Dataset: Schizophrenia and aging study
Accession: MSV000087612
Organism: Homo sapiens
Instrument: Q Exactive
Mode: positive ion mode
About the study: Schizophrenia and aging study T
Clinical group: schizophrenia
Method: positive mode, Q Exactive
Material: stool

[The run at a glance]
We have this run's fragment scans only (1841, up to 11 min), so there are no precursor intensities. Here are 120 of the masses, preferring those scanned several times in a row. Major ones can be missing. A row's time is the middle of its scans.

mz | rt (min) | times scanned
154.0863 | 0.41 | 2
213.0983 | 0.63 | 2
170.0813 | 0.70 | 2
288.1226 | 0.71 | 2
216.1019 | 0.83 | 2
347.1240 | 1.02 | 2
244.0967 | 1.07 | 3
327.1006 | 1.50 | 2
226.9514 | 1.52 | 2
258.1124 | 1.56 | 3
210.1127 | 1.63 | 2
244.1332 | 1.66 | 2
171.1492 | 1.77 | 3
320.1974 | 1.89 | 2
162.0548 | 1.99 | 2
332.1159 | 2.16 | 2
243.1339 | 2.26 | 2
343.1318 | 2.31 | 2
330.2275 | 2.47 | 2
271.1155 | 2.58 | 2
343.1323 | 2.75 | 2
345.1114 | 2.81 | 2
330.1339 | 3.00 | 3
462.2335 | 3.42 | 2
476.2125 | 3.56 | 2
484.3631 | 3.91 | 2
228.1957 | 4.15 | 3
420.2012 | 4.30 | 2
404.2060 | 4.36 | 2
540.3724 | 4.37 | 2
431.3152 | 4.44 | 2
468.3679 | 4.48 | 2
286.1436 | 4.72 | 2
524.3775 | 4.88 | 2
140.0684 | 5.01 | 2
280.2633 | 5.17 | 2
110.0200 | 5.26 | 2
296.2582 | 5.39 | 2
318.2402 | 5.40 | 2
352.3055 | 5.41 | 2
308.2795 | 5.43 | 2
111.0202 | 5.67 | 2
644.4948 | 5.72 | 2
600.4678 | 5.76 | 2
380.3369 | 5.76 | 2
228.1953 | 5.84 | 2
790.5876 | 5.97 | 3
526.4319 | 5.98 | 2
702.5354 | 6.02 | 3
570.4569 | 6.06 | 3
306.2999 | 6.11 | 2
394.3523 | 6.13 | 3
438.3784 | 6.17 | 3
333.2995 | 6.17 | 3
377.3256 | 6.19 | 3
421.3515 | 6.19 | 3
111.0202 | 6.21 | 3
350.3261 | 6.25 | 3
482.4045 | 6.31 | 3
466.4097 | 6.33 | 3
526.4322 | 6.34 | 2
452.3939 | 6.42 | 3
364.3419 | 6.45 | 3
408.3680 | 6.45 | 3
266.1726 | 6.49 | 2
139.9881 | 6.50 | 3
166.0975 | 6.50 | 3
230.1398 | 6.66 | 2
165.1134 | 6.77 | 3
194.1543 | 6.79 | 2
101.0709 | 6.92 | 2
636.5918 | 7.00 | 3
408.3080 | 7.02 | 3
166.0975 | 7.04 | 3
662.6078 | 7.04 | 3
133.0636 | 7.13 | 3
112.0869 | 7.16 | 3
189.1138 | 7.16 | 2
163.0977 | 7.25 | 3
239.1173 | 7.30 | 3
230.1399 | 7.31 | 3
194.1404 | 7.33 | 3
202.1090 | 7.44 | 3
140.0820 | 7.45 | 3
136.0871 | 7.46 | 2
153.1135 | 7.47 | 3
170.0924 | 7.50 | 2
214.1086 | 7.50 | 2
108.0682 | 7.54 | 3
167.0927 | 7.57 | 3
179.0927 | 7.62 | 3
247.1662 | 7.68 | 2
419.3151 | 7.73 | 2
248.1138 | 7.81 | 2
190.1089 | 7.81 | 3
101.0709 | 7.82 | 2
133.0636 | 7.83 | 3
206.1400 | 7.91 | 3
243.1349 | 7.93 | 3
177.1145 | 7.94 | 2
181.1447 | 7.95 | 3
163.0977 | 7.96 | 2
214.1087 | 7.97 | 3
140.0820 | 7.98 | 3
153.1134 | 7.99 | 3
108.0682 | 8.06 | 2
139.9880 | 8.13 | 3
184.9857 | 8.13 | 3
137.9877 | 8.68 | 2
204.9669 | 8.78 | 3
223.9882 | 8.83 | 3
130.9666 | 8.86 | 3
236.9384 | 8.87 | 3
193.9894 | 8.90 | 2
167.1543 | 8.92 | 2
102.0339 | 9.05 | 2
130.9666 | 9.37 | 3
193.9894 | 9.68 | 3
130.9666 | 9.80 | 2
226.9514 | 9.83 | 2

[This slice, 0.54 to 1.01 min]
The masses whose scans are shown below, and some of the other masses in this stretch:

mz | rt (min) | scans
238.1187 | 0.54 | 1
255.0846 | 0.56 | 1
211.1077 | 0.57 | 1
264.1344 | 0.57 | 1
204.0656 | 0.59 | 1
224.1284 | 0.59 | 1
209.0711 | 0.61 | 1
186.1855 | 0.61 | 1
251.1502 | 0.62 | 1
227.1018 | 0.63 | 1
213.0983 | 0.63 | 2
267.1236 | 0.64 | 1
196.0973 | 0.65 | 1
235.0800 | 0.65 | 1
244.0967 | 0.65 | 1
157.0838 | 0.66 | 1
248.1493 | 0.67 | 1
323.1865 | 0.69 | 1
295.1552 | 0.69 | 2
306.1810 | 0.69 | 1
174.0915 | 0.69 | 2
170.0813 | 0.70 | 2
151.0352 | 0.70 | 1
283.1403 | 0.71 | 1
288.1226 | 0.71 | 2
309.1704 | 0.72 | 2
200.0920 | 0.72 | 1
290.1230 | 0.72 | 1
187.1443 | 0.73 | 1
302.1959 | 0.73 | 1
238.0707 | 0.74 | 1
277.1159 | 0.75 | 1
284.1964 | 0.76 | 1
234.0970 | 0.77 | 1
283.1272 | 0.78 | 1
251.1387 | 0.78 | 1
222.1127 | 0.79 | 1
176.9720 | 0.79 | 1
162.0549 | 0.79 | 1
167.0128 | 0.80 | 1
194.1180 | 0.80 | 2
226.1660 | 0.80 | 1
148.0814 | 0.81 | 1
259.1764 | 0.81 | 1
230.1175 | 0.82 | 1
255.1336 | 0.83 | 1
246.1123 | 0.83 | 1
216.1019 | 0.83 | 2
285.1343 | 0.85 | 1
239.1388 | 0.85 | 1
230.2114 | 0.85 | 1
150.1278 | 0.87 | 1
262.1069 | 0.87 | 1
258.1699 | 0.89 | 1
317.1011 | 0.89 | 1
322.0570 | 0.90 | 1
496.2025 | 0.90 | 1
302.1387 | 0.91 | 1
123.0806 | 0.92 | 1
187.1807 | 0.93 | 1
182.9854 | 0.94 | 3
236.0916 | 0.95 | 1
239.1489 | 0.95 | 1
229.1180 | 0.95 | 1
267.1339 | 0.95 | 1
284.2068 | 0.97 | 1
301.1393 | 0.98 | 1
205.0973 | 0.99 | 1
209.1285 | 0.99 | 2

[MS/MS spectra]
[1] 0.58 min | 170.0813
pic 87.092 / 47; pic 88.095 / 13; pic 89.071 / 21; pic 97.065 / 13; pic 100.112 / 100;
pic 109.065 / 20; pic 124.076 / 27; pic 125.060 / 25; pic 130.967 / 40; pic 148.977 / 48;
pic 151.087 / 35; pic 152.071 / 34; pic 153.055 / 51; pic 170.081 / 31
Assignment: Best ion formula, uncertain: C8H12NO3+. Possibly formed in the source. Much of the strong signal is not assigned to this ion.

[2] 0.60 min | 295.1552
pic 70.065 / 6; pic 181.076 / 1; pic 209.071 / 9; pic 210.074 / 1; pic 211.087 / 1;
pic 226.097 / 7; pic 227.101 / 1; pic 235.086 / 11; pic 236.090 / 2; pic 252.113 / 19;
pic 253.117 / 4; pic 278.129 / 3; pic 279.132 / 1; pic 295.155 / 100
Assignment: C17H19N4O+; most likely C17H18N4O as [M+H]+. No structure assigned. Likely class: Benzodiazepines.
Chance of each structure for C17H18N4O [M+H]+:
- O=C1CC=CC2=C1C(N1CCNCC1)=Nc1ccccc1N2: 0.24
- 6-piperazin-1-yl-11H-benzo[b][1,4]benzodiazepin-3-ol, Oc1ccc2c(c1)N=C(N1CCNCC1)c1ccccc1N2: 0.12
- none of these: 0.64
Peak assignments:
- 295.155: precursor
- 278.129: C17H16N3O+ (loss of NH3)
- 252.113: C15H14N3O+ (loss of C2H5N)
- 235.086: C15H11N2O+ (loss of C2H8N2)
- 226.097: C13H12N3O+ (loss of C4H7N)
- 209.071: C13H9N2O+ (loss of C4H10N2)
- 181.076: C12H9N2+ (loss of C5H10N2O)
- 70.065: C4H8N+

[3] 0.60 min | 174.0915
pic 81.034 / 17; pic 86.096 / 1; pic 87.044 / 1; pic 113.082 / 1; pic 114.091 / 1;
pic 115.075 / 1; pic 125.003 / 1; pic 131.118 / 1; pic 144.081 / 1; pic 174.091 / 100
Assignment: Best ion formula, uncertain: C11H12NO+.
Peak assignments:
- 174.091: precursor
- 144.081: C10H10N+ (loss of CH2O)
- 81.034: C5H5O+ (loss of C6H7N)

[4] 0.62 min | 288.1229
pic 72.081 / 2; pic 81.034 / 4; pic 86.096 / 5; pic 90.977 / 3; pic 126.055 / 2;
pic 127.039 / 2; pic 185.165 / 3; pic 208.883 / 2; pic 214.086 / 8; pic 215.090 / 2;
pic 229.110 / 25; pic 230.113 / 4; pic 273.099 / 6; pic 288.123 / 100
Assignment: Best ion formula, uncertain: C16H18NO4+.
Peak assignments:
- 288.123: precursor
- 273.099: C15H15NO4+•
- 229.110: C14H15NO2+•
- 214.086: C13H12NO2+ (loss of C3H6O2)
- 127.039: C6H7O3+ (loss of C10H11NO)
- 126.055: C6H8NO2+ (loss of C10H10O2)
- 86.096: C5H12N+
- 81.034: C5H5O+
- 72.081: C4H10N+

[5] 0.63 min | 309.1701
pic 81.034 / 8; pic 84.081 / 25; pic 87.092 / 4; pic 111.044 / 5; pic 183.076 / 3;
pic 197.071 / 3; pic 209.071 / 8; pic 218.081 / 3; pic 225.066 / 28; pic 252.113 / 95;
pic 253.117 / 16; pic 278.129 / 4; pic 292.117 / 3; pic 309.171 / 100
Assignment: Best ion formula, uncertain: C18H21N4O+.
Chance of each structure for C18H20N4O [M+H]+:
- CN1CCN(C2=Nc3cc(O)ccc3Nc3ccccc32)CC1: 0.11
- 6-(4-methylpiperazin-1-yl)benzo[b][1,4]benzoxazepin-8-amine, CN1CCN(C2=Nc3ccccc3Oc3ccc(N)cc32)CC1: 0.06
- CN1CCN(C2=Nc3ccc(O)cc3Nc3ccccc32)CC1 (in silico): 0.03
- none of these: 0.80
Peak assignments:
- 309.171: precursor
- 278.129: C17H16N3O+ (loss of CH5N)
- 252.113: C15H14N3O+ (loss of C3H7N)
- 209.071: C13H9N2O+ (loss of C5H12N2)
- 84.081: C5H10N+
- 81.034: C5H5O+

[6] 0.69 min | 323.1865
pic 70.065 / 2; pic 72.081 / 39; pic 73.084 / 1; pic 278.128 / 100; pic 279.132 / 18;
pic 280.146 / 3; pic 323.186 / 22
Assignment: C19H23N4O+; most likely C19H22N4O as [M+H]+. No structure assigned.
Peak assignments:
- 323.186: precursor
- 278.128: C17H16N3O+ (loss of C2H7N)
- 72.081: C4H10N+

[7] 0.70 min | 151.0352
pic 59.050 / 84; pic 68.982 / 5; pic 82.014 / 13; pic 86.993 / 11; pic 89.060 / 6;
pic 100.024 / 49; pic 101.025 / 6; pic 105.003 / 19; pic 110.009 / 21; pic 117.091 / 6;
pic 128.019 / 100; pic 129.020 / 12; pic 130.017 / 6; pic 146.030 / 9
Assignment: Likely magnesium adduct ion: MgC5H7N2O2+. A better scan would help confirm this.

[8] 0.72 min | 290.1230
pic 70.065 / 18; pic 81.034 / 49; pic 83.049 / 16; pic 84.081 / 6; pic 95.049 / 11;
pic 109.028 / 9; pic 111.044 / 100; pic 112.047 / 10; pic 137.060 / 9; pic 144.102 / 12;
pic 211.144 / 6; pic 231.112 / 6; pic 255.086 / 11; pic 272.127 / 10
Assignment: C12H20NO7+; most likely C12H16O7 as [M+NH4]+. No structure assigned.
Peak assignments:
- 255.086: C12H15O6+ (loss of H2O + NH3)
- 137.060: C8H9O2+ (loss of C4H11NO5)
- 111.044: C6H7O2+ (loss of C6H13NO5)
- 109.028: C6H5O2+ (loss of C6H15NO5)
- 95.049: C6H7O+ (loss of C6H13NO6)
- 83.049: C5H7O+
- 81.034: C5H5O+

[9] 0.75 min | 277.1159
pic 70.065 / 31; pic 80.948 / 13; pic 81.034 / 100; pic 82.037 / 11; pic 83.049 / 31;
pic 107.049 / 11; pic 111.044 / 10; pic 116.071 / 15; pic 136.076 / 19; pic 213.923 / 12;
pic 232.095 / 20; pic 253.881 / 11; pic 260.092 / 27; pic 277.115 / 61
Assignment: Best ion formula, uncertain: C12H18N2NaO4+. This ion alone may not settle the call.
Peak assignments:
- 277.115: precursor
- 232.095: C11H15NNaO3+ (loss of CH3NO)
- 136.076: C8H10NO+ (loss of C4H8NNaO3)
- 116.071: C5H10NO2+ (loss of C7H8NNaO2)
- 111.044: C6H7O2+ (loss of C6H11N2NaO2)
- 107.049: C7H7O+ (loss of C5H11N2NaO3)
- 83.049: C5H7O+ (loss of C7H11N2NaO3)
- 81.034: C5H5O+ (loss of C7H13N2NaO3)
- 70.065: C4H8N+

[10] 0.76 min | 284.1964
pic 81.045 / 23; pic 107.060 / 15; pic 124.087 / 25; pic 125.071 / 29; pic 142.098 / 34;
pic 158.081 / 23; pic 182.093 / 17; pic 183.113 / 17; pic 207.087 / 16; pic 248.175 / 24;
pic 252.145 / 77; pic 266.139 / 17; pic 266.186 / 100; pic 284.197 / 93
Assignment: C14H26N3O3+; most likely C14H25N3O3 as [M+H]+. No structure assigned.
Chance of each structure for C14H25N3O3 [M+H]+:
- CCC(O)CCCCC(=O)NC(CO)Cc1cnc[nH]1 (in silico): 0.11
- O=C(CCCCCCCO)NC(CO)Cc1cnc[nH]1 (in silico): 0.03
- none of these: 0.86
Peak assignments:
- 284.197: precursor
- 266.186: C14H24N3O2+ (loss of H2O)
- 248.175: C14H22N3O+ (loss of 2 H2O)
- 183.113: C9H15N2O2+ (loss of C5H11NO)
- 182.093: C8H12N3O2+ (loss of C6H14O)
- 158.081: C7H12NO3+ (loss of C7H14N2)
- 142.098: C6H12N3O+ (loss of C8H14O2)
- 125.071: C6H9N2O+ (loss of C8H17NO2)
- 124.087: C6H10N3+ (loss of C8H16O3)
- 107.060: C6H7N2+ (loss of C8H19NO3)
- 81.045: C4H5N2+

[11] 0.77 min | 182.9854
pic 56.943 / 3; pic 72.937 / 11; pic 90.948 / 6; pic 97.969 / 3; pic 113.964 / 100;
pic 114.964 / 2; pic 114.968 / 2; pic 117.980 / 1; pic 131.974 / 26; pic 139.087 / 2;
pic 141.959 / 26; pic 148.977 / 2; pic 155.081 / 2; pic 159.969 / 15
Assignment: Likely inorganic or metal-containing ion.

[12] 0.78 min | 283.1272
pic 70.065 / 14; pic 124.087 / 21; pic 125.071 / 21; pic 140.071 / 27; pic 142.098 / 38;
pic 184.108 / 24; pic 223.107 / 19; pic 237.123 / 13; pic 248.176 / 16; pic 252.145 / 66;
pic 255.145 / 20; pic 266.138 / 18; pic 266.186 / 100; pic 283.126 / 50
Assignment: Precursor loses CH2O2 to 237.123, C2H4O2 to 223.107. By mass alone: 142.098 C6H12N3O+, 140.071 C7H10NO2+, 125.071 C6H9N2O+, 124.087 C6H10N3+, 70.065 C4H8N+.

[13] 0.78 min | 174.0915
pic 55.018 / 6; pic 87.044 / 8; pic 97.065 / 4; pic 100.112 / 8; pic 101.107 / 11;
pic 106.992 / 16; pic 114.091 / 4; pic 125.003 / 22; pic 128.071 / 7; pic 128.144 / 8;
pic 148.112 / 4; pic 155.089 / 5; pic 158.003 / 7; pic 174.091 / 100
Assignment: Best ion formula, uncertain: C11H12NO+. A better scan would help confirm this.

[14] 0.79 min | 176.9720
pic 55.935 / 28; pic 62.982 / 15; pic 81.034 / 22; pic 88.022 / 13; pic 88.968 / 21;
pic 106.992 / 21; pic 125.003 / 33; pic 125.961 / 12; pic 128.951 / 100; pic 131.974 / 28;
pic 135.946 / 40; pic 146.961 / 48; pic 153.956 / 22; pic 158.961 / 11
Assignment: Likely inorganic or metal-containing ion.

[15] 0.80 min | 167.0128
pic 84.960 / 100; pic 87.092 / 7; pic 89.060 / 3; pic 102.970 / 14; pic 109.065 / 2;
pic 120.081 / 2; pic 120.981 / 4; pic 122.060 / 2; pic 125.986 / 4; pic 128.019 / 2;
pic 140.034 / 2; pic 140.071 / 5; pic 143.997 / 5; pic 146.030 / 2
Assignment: Likely calcium adduct ion: CaC5H7N2O2+.

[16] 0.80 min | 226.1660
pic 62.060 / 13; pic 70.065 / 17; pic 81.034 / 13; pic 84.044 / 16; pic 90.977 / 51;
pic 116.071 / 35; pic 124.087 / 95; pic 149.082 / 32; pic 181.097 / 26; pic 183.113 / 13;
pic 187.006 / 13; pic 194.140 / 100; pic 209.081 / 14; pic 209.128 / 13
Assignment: C10H20N5O+; most likely C10H19N5O as [M+H]+. No structure assigned. A better scan would help confirm this.
Peak assignments:
- 194.140: C9H16N5+ (loss of CH4O)
- 149.082: C7H9N4+
- 124.087: C6H10N3+ (loss of C4H10N2O)
- 84.044: C4H6NO+ (loss of C6H14N4)
- 81.034: C5H5O+ (loss of C5H15N5)
- 70.065: C4H8N+ (loss of C6H12N4O)
- 62.060: C2H8NO+ (loss of C8H12N4)

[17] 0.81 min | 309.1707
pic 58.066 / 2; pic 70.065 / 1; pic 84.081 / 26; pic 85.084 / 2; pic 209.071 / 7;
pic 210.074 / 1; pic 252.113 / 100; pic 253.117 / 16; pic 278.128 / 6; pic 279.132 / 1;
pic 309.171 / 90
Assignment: Tentatively CN1CCN(C2=Nc3cc(O)ccc3Nc3ccccc32)CC1 or a related isomer (C18H20N4O, [M+H]+). Likely class: Benzodiazepines.
Chance of each structure for C18H20N4O [M+H]+:
- CN1CCN(C2=Nc3cc(O)ccc3Nc3ccccc32)CC1: 0.25
- CN1CCN(C2=Nc3ccc(O)cc3Nc3ccccc32)CC1 (in silico): 0.04
- 6-(4-methylpiperazin-1-yl)benzo[b][1,4]benzoxazepin-8-amine, CN1CCN(C2=Nc3ccccc3Oc3ccc(N)cc32)CC1: 0.04
- none of these: 0.67
Peak assignments:
- 309.171: precursor
- 278.128: C17H16N3O+ (loss of CH5N)
- 252.113: C15H14N3O+ (loss of C3H7N)
- 209.071: C13H9N2O+ (loss of C5H12N2)
- 84.081: C5H10N+

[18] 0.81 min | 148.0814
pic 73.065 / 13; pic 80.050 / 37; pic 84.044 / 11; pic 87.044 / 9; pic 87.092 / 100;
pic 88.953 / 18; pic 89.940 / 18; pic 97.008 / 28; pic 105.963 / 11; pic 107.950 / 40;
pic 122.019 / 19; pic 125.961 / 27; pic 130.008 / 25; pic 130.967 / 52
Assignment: Unassigned.

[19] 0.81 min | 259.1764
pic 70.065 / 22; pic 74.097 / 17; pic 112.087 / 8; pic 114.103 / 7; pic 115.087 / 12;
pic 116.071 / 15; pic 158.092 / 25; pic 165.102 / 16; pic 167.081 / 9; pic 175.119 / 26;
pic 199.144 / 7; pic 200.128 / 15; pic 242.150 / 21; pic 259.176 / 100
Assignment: C11H23N4O3+; most likely C11H22N4O3 as [M+H]+. No structure assigned. Likely class: Carboxylic acids and derivatives.
Peak assignments:
- 259.176: precursor
- 242.150: C11H20N3O3+ (loss of NH3)
- 200.128: C10H18NO3+ (loss of CH5N3)
- 199.144: C10H19N2O2+ (loss of CH4N2O)
- 175.119: C6H15N4O2+ (loss of C5H8O)
- 167.081: C8H11N2O2+
- 165.102: C9H13N2O+
- 158.092: C6H12N3O2+ (loss of C5H11NO)
- 116.071: C5H10NO2+ (loss of C6H13N3O)
- 115.087: C5H11N2O+ (loss of C6H12N2O2)
- 114.103: C5H12N3+ (loss of C6H11NO3)
- 112.087: C5H10N3+ (loss of C6H13NO3)
- 74.097: C4H12N+ (loss of C7H11N3O3)
- 70.065: C4H8N+ (loss of C7H15N3O3)

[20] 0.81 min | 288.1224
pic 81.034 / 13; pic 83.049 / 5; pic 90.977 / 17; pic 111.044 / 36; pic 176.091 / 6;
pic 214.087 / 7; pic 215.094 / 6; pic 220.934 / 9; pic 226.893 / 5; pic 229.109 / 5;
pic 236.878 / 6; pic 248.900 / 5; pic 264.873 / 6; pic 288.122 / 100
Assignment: C16H18NO4+; most likely C16H17NO4 as [M+H]+. No structure assigned.
Peak assignments:
- 288.122: precursor
- 229.109: C14H15NO2+•
- 215.094: C13H13NO2+•
- 214.087: C13H12NO2+ (loss of C3H6O2)
- 111.044: C6H7O2+ (loss of C10H11NO2)
- 83.049: C5H7O+
- 81.034: C5H5O+

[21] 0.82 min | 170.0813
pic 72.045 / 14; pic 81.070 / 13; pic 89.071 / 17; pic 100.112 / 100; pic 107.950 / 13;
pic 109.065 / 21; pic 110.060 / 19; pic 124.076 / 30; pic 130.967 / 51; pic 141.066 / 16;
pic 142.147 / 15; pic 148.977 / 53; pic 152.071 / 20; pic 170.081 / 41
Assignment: Best ion formula, uncertain: C8H12NO3+. Much of the strong signal is not assigned to this ion.

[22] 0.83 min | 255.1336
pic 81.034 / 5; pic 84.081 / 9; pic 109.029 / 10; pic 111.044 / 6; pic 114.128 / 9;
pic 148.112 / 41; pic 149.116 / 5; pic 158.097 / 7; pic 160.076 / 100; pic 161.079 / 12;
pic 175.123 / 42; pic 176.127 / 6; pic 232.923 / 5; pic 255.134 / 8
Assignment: Best ion formula, uncertain: C12H19N2O4+.
Peak assignments:
- 255.134: precursor
- 175.123: C11H15N2+ (loss of CH4O4)
- 160.076: C10H10NO+
- 158.097: C11H12N+
- 148.112: C10H14N+ (loss of C2H5NO4)
- 114.128: C7H16N+ (loss of C5H3NO4)
- 111.044: C6H7O2+ (loss of C6H12N2O2)
- 109.029: C6H5O2+ (loss of C6H14N2O2)
- 84.081: C5H10N+ (loss of C7H9NO4)
- 81.034: C5H5O+ (loss of C7H14N2O3)

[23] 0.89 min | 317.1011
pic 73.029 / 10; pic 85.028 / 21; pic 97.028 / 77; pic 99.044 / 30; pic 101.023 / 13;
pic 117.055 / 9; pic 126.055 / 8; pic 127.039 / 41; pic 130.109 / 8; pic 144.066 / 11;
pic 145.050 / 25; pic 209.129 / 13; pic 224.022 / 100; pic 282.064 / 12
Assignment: Precursor loses H2O + NH3 to 282.064. By mass alone: 145.050 C6H9O4+, 144.066 C6H10NO3+, 127.039 C6H7O3+, 126.055 C6H8NO2+, 117.055 C5H9O3+, 101.023 C4H5O3+, 99.044 C5H7O2+, 97.028 C5H5O2+, 85.028 C4H5O2+, 73.029 C3H5O2+. Tentative formulas, best first: C12H18ClN4O4+ 0.10.

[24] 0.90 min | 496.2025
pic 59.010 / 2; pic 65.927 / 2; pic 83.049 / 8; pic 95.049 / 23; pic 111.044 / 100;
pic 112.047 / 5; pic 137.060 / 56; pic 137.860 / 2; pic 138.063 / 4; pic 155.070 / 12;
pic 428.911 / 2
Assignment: C20H34NO13+; most likely C20H30O13 as [M+NH4]+. No structure assigned.
Peak assignments:
- 155.070: C8H11O3+
- 137.060: C8H9O2+
- 111.044: C6H7O2+
- 95.049: C6H7O+
- 83.049: C5H7O+

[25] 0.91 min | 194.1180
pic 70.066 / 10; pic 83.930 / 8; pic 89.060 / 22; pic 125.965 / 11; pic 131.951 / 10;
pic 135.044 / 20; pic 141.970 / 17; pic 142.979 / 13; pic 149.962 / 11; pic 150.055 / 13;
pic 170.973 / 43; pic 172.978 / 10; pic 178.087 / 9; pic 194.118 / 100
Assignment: Best ion formula, uncertain: C11H16NO2+. A better scan would help confirm this.

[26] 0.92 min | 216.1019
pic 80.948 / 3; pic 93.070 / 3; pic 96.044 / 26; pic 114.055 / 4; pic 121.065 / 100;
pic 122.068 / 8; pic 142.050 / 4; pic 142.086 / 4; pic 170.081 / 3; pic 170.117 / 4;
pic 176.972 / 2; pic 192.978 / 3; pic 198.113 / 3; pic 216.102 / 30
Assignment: Best ion formula, uncertain: C13H14NO2+.
Peak assignments:
- 216.102: precursor
- 121.065: C8H9O+ (loss of C5H5NO)
- 114.055: C5H8NO2+ (loss of C8H6)
- 96.044: C5H6NO+ (loss of C8H8O)

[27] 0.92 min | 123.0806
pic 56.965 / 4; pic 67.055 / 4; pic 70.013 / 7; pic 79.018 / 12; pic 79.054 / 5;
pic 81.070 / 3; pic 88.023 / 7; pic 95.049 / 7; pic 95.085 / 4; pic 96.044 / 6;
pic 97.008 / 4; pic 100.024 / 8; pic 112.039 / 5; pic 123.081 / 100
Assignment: Composition C8H11O+; not identified further. Possibly formed in the source.

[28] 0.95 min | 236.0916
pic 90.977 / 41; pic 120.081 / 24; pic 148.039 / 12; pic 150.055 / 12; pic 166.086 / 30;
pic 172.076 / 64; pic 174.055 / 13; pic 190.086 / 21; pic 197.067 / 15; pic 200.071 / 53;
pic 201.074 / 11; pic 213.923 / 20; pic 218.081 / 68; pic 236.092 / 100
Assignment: C12H14NO4+; most likely C12H13NO4 as [M+H]+. No structure assigned.
Peak assignments:
- 236.092: precursor
- 218.081: C12H12NO3+ (loss of H2O)
- 200.071: C12H10NO2+ (loss of 2 H2O)
- 190.086: C11H12NO2+ (loss of CH2O2)
- 174.055: C10H8NO2+ (loss of C2H6O2)
- 172.076: C11H10NO+ (loss of CH2O2 + H2O)
- 166.086: C9H12NO2+ (loss of C3H2O2)
- 150.055: C8H8NO2+ (loss of C4H6O2)
- 148.039: C8H6NO2+ (loss of C4H8O2)
- 120.081: C8H10N+ (loss of C4H4O4)

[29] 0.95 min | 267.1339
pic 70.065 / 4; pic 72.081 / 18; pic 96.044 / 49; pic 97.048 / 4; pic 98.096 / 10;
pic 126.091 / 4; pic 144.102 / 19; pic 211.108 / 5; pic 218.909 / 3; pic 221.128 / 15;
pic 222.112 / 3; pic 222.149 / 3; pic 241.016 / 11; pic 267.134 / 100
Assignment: C13H19N2O4+; most likely C13H18N2O4 as [M+H]+. No structure assigned. Likely class: Carboxylic acids and derivatives.
Chance of each structure for C13H18N2O4 [M+H]+:
- 2-(2-pyridin-3-yloxypropanoylamino)pentanoic acid, CCCC(NC(=O)C(C)Oc1cccnc1)C(=O)O: 0.11
- 3-methyl-2-(2-pyridin-3-yloxypropanoylamino)butanoic acid, CC(Oc1cccnc1)C(=O)NC(C(=O)O)C(C)C: 0.07
- none of these: 0.82
Peak assignments:
- 267.134: precursor
- 222.112: C12H16NO3+ (loss of CH3NO)
- 221.128: C12H17N2O2+ (loss of CH2O2)
- 211.108: C10H15N2O3+ (loss of C3H4O)
- 144.102: C7H14NO2+ (loss of C6H5NO2)
- 126.091: C7H12NO+ (loss of C6H7NO3)
- 98.096: C6H12N+ (loss of C7H7NO4)
- 96.044: C5H6NO+ (loss of C8H13NO3)
- 72.081: C4H10N+ (loss of C9H9NO4)
- 70.065: C4H8N+ (loss of C9H11NO4)

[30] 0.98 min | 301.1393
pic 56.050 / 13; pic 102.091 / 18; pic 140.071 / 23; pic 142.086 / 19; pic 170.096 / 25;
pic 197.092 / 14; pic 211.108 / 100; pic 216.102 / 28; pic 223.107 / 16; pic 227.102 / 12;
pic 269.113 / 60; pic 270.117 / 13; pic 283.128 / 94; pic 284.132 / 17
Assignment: C13H21N2O6+; most likely C13H20N2O6 as [M+H]+. No structure assigned.
Peak assignments:
- 283.128: C13H19N2O5+ (loss of H2O)
- 269.113: C12H17N2O5+ (loss of CH4O)
- 227.102: C10H15N2O4+ (loss of C3H6O2)
- 223.107: C11H15N2O3+ (loss of C2H6O3)
- 211.108: C10H15N2O3+ (loss of C3H6O3)
- 197.092: C9H13N2O3+ (loss of C4H8O3)
- 170.096: C12H12N+
- 142.086: C7H12NO2+ (loss of C6H9NO4)
- 140.071: C7H10NO2+ (loss of C6H11NO4)
- 102.091: C5H12NO+ (loss of C8H9NO5)
- 56.050: C3H6N+

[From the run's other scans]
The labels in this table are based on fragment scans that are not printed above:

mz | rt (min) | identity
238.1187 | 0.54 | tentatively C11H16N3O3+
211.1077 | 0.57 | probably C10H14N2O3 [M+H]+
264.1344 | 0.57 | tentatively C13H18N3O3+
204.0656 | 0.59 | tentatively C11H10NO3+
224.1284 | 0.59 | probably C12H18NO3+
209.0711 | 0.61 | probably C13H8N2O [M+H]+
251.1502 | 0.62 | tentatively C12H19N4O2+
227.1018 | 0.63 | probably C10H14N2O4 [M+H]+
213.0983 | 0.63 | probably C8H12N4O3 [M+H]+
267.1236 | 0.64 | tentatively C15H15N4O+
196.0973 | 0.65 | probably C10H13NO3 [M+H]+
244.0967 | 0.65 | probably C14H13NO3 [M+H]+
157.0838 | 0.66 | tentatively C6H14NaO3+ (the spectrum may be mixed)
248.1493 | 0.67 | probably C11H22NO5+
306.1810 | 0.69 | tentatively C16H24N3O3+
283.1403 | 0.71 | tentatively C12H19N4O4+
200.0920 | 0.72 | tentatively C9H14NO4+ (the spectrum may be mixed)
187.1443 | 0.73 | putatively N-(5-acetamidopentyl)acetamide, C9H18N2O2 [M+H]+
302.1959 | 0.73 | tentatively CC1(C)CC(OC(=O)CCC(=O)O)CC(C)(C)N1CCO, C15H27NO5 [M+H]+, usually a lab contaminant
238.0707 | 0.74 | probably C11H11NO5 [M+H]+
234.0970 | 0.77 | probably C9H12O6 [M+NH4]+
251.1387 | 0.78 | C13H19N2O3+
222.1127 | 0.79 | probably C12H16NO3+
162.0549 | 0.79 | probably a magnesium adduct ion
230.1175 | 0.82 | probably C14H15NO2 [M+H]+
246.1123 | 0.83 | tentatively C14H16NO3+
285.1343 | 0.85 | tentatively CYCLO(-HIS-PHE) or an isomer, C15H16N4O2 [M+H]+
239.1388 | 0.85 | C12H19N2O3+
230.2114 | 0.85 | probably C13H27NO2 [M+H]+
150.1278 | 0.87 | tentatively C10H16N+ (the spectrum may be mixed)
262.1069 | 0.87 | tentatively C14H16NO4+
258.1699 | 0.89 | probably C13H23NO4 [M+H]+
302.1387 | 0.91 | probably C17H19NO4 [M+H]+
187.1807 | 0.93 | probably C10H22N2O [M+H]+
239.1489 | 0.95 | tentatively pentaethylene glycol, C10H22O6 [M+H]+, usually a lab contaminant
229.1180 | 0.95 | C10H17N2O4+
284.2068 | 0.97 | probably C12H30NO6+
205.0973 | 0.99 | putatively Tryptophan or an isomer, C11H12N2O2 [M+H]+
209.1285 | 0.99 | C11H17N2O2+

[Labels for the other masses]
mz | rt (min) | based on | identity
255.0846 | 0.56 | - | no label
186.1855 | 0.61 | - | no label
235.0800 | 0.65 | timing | probably [M+Na]+ of the molecule that gives 213.0983 (C8H12N4O3)
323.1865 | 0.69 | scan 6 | probably C19H22N4O [M+H]+
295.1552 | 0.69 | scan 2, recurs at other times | probably C17H18N4O [M+H]+ (perhaps background, or a peak's tail)
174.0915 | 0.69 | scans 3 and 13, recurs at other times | tentatively C11H12NO+ (perhaps background, or a peak's tail)
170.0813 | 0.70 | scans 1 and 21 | tentatively C8H12NO3+ (the spectrum may be mixed)
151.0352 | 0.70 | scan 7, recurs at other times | probably a magnesium adduct ion (perhaps background, or a peak's tail)
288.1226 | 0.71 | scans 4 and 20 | probably C16H17NO4 [M+H]+
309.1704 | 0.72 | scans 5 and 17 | tentatively CN1CCN(C2=Nc3cc(O)ccc3Nc3ccccc32)CC1 or an isomer, C18H20N4O [M+H]+
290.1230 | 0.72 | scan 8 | probably C12H16O7 [M+NH4]+
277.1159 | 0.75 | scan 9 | tentatively C12H18N2NaO4+
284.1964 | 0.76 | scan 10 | probably C14H25N3O3 [M+H]+
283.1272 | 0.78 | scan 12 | no label
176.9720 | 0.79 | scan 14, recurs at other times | probably an inorganic or metal-containing ion (perhaps background, or a peak's tail)
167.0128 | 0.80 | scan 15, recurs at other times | probably a calcium adduct ion (perhaps background, or a peak's tail)
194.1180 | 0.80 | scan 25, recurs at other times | tentatively C11H16NO2+ (perhaps background, or a peak's tail)
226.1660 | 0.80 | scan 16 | probably C10H19N5O [M+H]+
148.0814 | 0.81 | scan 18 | no label
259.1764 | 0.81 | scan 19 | probably C11H22N4O3 [M+H]+
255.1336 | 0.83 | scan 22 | tentatively C12H19N2O4+
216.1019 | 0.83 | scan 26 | tentatively C13H14NO2+
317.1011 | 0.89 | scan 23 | no label
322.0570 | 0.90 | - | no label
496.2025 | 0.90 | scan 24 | probably C20H30O13 [M+NH4]+
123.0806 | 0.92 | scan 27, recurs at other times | probably C8H11O+ (perhaps background, or a peak's tail)
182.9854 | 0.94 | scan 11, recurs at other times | probably an inorganic or metal-containing ion (perhaps background, or a peak's tail)
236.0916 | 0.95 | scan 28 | probably C12H13NO4 [M+H]+
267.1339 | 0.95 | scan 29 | probably C13H18N2O4 [M+H]+
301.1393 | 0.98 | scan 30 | probably C13H20N2O6 [M+H]+

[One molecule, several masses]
- At 0.63 min, 2 masses probably come from one molecule, C8H12N4O3: 213.0983 [M+H]+ and 235.0800 [M+Na]+.